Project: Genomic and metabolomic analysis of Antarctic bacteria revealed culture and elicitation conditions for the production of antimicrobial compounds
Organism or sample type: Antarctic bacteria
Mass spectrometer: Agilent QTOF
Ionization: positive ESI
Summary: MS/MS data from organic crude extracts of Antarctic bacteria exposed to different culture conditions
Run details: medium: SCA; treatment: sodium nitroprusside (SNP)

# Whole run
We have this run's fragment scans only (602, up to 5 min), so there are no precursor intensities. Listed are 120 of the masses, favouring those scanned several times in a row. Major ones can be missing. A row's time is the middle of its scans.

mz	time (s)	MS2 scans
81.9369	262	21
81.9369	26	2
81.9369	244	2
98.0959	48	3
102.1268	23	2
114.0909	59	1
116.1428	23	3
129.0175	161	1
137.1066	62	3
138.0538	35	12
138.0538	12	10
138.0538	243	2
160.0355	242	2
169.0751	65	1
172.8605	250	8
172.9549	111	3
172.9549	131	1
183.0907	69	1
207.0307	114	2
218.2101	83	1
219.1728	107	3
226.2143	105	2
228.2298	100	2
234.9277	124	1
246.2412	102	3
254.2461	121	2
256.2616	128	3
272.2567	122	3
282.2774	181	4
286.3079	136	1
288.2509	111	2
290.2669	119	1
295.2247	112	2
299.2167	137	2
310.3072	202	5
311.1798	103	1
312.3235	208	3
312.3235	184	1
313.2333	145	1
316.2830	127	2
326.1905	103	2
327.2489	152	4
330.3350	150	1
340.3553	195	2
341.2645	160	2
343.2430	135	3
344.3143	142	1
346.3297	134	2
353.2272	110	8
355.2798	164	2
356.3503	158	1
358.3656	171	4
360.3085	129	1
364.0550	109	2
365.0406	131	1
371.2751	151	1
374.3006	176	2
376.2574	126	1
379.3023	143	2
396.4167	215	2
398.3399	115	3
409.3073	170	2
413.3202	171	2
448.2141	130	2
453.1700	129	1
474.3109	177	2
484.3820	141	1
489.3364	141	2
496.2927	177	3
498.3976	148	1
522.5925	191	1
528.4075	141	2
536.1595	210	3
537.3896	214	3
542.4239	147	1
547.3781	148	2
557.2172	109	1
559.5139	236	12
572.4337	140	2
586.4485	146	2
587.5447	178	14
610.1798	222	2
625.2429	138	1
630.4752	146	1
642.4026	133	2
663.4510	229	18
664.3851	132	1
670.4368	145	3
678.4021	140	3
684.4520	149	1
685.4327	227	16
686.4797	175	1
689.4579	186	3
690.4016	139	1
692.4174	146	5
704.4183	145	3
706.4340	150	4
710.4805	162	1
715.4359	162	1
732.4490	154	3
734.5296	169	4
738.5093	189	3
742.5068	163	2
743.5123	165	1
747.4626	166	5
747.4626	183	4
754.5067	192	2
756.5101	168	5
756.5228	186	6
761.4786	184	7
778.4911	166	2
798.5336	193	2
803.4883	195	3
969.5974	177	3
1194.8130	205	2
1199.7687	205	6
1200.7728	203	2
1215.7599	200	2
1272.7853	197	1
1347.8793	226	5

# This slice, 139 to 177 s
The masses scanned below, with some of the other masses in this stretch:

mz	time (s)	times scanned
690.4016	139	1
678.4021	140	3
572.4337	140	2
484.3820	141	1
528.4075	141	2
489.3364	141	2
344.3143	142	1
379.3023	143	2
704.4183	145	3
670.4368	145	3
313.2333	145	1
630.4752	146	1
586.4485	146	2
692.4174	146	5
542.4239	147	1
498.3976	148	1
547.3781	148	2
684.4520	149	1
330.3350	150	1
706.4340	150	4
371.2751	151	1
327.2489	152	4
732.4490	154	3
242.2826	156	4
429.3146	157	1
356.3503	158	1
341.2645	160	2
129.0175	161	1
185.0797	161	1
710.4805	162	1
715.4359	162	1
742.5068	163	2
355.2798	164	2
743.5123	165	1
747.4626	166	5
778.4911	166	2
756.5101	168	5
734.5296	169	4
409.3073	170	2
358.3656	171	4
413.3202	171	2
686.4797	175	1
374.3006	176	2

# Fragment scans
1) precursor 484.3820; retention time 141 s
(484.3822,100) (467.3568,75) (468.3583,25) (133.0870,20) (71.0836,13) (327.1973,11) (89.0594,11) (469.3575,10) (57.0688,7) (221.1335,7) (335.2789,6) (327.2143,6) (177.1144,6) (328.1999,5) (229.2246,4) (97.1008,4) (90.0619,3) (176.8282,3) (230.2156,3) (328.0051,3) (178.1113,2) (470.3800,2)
Tentatively CCCCCCCCCCOCCOCCOCCOCCOCCOCCOCCO or a related isomer (C24H50O8, [M+NH4]+). Confidence 0.55.
Fragment ions: 484.3822: C24H54NO8+ precursor; 467.3568: C24H51O8+ (NH3 lost); 335.2789: C18H39O5+; 327.1973: C14H31O8+; 133.0870: C6H13O3+; 97.1008: C7H13+; 89.0594: C4H9O2+; 57.0688: C4H9+

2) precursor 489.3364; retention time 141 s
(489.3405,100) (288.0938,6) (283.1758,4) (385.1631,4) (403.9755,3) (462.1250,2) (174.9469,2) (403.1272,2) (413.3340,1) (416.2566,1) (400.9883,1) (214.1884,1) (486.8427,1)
Elutes with scan 1, and together they fit one molecule, C24H50O8, as [M+NH4]+ there and [M+Na]+ here. So this ion is probably C24H50NaO8+.

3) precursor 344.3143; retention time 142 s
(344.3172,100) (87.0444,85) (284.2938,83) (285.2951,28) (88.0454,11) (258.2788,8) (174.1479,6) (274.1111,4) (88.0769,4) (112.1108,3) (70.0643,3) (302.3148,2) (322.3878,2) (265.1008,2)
Likely formula C20H41NO3 ([M+H]+, ion C20H42NO3+). Confidence 0.87.
Fragment ions: 344.3172: C20H42NO3+ precursor; 284.2938: C18H38NO+ (C2H4O2 lost); 258.2788: C16H36NO+ (C4H6O2 lost); 174.1479: C9H20NO2+; 112.1108: C7H14N+; 88.0769: C4H10NO+; 87.0444: C4H7O2+
Possible structures for C20H41NO3 [M+H]+ (probability): CCCCCCCCCCCCCCN(CCO)CCOC(C)=O (in silico), p=0.19; other, p=0.81

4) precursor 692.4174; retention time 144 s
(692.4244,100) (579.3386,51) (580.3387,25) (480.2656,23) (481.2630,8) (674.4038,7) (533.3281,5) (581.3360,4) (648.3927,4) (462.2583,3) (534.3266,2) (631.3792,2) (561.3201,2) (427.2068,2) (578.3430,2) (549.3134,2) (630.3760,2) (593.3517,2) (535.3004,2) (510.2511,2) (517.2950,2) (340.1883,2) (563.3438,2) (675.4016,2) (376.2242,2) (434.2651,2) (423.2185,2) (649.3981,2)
Likely formula C33H59N5O9 ([M+Na]+, ion C33H59N5NaO9+). Confidence 0.96. Likely class: Peptidomimetics.
Fragment ions: 692.4244: C33H59N5NaO9+ precursor; 674.4038: C33H57N5NaO8+ (H2O lost)
Possible structures for C33H59N5O9 [M+Na]+ (probability): Stephensiolide I, CCCCCCCCCCCC(=O)NC1C(=O)NC(CO)C(=O)NC(CO)C(=O)NC(C(C)C)C(=O)NC(C(C)CC)C(=O)OC1C, p=0.41; other, p=0.59

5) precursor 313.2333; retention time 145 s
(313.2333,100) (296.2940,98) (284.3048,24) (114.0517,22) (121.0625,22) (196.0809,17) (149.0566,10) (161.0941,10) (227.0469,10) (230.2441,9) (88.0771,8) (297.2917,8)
Ion formula C16H34NaO4+; adduct and structure open. Another ion of the same compound would help confirm this. Much of the strong signal is not assigned to this ion.

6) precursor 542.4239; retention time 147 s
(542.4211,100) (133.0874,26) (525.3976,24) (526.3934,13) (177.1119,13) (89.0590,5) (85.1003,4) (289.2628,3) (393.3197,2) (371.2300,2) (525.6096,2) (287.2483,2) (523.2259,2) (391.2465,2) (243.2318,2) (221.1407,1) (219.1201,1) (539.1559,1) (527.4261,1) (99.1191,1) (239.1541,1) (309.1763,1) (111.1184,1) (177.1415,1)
Ion formula C27H60NO9+; adduct and structure open. Confidence 0.96.
Fragment ions: 542.4211: C27H60NO9+ precursor; 526.3934: C26H56NO9+ (CH4 lost); 525.3976: C27H57O9+ (NH3 lost); 393.3197: C21H45O6+; 371.2300: C16H35O9+; 243.2318: C15H31O2+; 219.1201: C10H19O5+; 177.1119: C8H17O4+; 89.0590: C4H9O2+; 85.1003: C6H13+

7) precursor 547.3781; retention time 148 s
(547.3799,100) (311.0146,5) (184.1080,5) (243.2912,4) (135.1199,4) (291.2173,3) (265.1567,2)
Ion formula probably C27H56NaO9+. Another ion of the same compound would help confirm this.

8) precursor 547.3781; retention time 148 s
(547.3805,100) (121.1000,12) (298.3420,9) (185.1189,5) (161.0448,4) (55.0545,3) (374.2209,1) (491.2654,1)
Likely formula C27H56O9 ([M+Na]+, ion C27H56NaO9+). Another ion of the same compound would help confirm this. Confidence 0.91.
Fragment ions: 547.3805: C27H56NaO9+ precursor; 161.0448: C6H9O5+; 55.0545: C4H7+

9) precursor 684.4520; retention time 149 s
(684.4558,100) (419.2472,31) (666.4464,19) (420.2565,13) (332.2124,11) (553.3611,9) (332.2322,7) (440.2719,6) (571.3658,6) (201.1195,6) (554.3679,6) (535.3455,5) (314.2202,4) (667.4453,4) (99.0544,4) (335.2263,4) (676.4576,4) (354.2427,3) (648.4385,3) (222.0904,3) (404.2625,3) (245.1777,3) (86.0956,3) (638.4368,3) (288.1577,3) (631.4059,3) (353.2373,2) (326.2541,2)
Likely formula C34H61N5O9 ([M+H]+, ion C34H62N5O9+). Confidence 0.92.
Fragment ions: 684.4558: C34H62N5O9+ precursor; 666.4464: C34H60N5O8+ (H2O lost); 631.4059: C34H55N4O7+ (2 H2O + NH3 lost); 571.3658: C28H51N4O8+; 535.3455: C28H47N4O6+; 419.2472: C18H35N4O7+; 354.2427: C23H32NO2+; 353.2373: C14H33N4O6+; 335.2263: C14H31N4O5+; 332.2322: C19H30N3O2+; 332.2124: C22H26N3+; 326.2541: C16H32N5O2+; 288.1577: C17H22NO3+; 222.0904: C15H12NO+; 99.0544: C4H7N2O+; 86.0956: C5H12N+

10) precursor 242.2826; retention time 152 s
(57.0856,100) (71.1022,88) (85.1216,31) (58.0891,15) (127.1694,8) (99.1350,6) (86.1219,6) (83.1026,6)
Ion formula probably C16H36N+.

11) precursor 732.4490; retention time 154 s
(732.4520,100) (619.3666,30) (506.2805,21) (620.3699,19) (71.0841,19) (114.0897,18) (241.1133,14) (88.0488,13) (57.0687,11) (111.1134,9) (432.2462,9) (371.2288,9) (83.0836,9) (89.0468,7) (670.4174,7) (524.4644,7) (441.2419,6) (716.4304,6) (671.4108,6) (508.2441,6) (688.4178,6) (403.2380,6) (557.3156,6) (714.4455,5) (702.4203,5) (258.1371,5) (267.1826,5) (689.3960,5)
By mass alone: 83.0836 C6H11+, 71.0841 C5H11+, 57.0687 C4H9+.

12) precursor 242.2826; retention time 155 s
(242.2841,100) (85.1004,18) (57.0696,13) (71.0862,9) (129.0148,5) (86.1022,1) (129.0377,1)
Ion formula C16H36N+; adduct and structure open. Confidence 1.00.
Fragment ions: 242.2841: C16H36N+ precursor; 85.1004: C6H13+; 71.0862: C5H11+; 57.0696: C4H9+

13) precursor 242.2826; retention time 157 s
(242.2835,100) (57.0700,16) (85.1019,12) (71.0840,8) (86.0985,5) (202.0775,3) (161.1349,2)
Ion formula C16H36N+; adduct and structure open. Confidence 1.00.
Fragment ions: 242.2835: C16H36N+ precursor; 85.1019: C6H13+; 71.0840: C5H11+; 57.0700: C4H9+

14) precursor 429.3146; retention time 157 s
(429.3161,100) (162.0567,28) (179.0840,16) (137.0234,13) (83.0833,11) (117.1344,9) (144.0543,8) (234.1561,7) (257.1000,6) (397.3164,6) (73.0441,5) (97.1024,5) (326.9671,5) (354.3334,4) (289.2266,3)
Ion formula probably C22H46NaO6+. Another ion of the same compound would help confirm this.

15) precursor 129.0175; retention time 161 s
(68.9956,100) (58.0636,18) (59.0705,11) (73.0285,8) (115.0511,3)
Likely formula C5H4O4 ([M+H]+, ion C5H5O4+). Confidence 0.76.
Fragment ions: 73.0285: C3H5O2+ (C2O2 lost); 68.9956: C3HO2+ (C2H4O2 lost)

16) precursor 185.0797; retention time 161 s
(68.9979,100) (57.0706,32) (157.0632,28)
Likely formula C9H12O4 ([M+H]+, ion C9H13O4+). Confidence 0.71.
Fragment ions: 68.9979: C3HO2+; 57.0706: C4H9+

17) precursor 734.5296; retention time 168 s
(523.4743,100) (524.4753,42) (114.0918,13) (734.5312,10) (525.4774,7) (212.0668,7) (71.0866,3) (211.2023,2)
Ranked ion formulas (unconfirmed): C39H77NO9P+ 0.35.

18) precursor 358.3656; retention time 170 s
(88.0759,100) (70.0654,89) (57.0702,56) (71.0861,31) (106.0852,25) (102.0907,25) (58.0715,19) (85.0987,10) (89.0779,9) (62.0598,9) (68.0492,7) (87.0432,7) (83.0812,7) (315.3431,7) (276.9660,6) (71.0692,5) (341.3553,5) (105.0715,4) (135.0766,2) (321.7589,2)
Ion formula C22H48NO2+; adduct and structure open. Confidence 1.00.
Fragment ions: 87.0432: C4H7O2+; 71.0861: C5H11+; 57.0702: C4H9+

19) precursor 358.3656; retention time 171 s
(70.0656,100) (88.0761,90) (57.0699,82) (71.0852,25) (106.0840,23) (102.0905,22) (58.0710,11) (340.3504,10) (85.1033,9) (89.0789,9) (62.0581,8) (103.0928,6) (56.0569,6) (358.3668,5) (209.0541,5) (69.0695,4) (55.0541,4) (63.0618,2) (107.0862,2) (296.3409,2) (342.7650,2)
Ion formula C22H48NO2+; adduct and structure open. Confidence 1.00.
Fragment ions: 358.3668: C22H48NO2+ precursor; 71.0852: C5H11+; 69.0695: C5H9+; 57.0699: C4H9+

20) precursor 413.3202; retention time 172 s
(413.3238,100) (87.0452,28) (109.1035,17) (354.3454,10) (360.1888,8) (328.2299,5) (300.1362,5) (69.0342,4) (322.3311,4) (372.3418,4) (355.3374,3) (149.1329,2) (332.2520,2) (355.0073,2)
Ion formula C24H45O5+; adduct and structure open. This scan alone may not settle the call.

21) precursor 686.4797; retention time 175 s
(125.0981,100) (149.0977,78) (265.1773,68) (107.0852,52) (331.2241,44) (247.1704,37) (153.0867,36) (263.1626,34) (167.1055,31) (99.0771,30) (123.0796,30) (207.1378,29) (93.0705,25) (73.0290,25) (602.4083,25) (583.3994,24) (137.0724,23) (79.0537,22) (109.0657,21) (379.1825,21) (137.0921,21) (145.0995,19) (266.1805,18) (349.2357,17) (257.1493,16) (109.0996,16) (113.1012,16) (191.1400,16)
By mass alone: 109.0657 C7H9O+, 93.0705 C7H9+, 73.0290 C3H5O2+.

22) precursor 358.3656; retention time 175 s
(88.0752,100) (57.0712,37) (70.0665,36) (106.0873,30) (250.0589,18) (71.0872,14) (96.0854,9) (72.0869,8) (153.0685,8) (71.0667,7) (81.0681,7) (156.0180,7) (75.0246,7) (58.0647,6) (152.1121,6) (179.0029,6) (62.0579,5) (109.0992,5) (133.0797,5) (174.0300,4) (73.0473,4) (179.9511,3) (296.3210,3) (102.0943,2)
Ion formula C22H48NO2+; adduct and structure open. Confidence 1.00.
Fragment ions: 109.0992: C8H13+; 106.0873: C4H12NO2+; 88.0752: C4H10NO+; 81.0681: C6H9+; 70.0665: C4H8N+; 58.0647: C3H8N+; 57.0712: C4H9+
Possible structures (probability): Stearyldiethanolamine, CCCCCCCCCCCCCCCCCCN(CCO)CCO as [M+H]+, p=0.07; behenic-acid, CCCCCCCCCCCCCCCCCCCCCC(=O)O as [M+NH4]+, p=0.03; other, p=0.90

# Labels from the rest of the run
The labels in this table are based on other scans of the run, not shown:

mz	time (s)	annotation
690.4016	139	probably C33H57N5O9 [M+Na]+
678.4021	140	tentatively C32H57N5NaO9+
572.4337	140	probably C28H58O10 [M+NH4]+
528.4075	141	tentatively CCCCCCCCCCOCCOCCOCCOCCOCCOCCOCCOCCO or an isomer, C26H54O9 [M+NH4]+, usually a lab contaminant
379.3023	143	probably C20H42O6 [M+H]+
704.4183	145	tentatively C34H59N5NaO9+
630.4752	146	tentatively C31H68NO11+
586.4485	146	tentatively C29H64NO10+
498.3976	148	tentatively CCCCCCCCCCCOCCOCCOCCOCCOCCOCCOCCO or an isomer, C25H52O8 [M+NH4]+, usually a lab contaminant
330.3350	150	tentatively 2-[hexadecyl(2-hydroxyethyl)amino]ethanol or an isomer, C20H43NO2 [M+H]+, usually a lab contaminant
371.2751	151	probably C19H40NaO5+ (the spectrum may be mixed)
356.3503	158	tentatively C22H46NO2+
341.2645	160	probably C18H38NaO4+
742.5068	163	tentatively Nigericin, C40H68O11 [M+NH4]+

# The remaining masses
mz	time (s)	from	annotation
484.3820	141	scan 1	tentatively CCCCCCCCCCOCCOCCOCCOCCOCCOCCOCCO or an isomer, C24H50O8 [M+NH4]+, usually a lab contaminant
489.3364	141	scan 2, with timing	probably [M+Na]+ of the molecule that gives 484.3820 (tentatively CCCCCCCCCCOCCOCCOCCOCCOCCOCCOCCO or an isomer), usually a lab contaminant
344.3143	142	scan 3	probably C20H41NO3 [M+H]+
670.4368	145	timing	probably [M+H]+ of the molecule that gives 692.4174 (C33H59N5O9)
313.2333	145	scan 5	probably C16H34NaO4+ (the spectrum may be mixed)
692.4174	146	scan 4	probably C33H59N5O9 [M+Na]+
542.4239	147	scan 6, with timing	probably [M+NH4]+ of the molecule that gives 547.3781 (C27H56O9)
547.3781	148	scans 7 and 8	probably C27H56O9 [M+Na]+
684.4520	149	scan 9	probably C34H61N5O9 [M+H]+
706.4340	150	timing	probably [M+Na]+ of the molecule that gives 684.4520 (C34H61N5O9)
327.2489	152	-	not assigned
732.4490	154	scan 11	not assigned
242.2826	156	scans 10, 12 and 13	tentatively C16H36N+
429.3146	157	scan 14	tentatively C22H46NaO6+
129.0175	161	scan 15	probably C5H4O4 [M+H]+
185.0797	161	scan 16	probably C9H12O4 [M+H]+
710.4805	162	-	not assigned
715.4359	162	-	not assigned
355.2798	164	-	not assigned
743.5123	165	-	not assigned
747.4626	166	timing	probably [M+Na]+ of the molecule that gives 742.5068 (tentatively Nigericin)
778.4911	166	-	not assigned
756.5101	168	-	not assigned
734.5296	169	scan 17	not assigned
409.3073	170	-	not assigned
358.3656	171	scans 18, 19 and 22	C22H48NO2+
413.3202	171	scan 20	probably C24H45O5+
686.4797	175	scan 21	not assigned
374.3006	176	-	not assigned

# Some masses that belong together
- At 141 s, 2 masses probably come from one molecule, tentatively CCCCCCCCCCOCCOCCOCCOCCOCCOCCOCCO or an isomer (C24H50O8), usually a lab contaminant: 484.3820 [M+NH4]+ and 489.3364 [M+Na]+.
- At 146 s, 2 masses probably come from one molecule, C33H59N5O9: 692.4174 [M+Na]+ and 670.4368 [M+H]+.
- At 148 s, 2 masses probably come from one molecule, C27H56O9: 547.3781 [M+Na]+ and 542.4239 [M+NH4]+.
- At 149 s, 2 masses probably come from one molecule, C34H61N5O9: 684.4520 [M+H]+ and 706.4340 [M+Na]+.
- At 163 s, 2 masses probably come from one molecule, tentatively Nigericin (C40H68O11): 742.5068 [M+NH4]+ and 747.4626 [M+Na]+.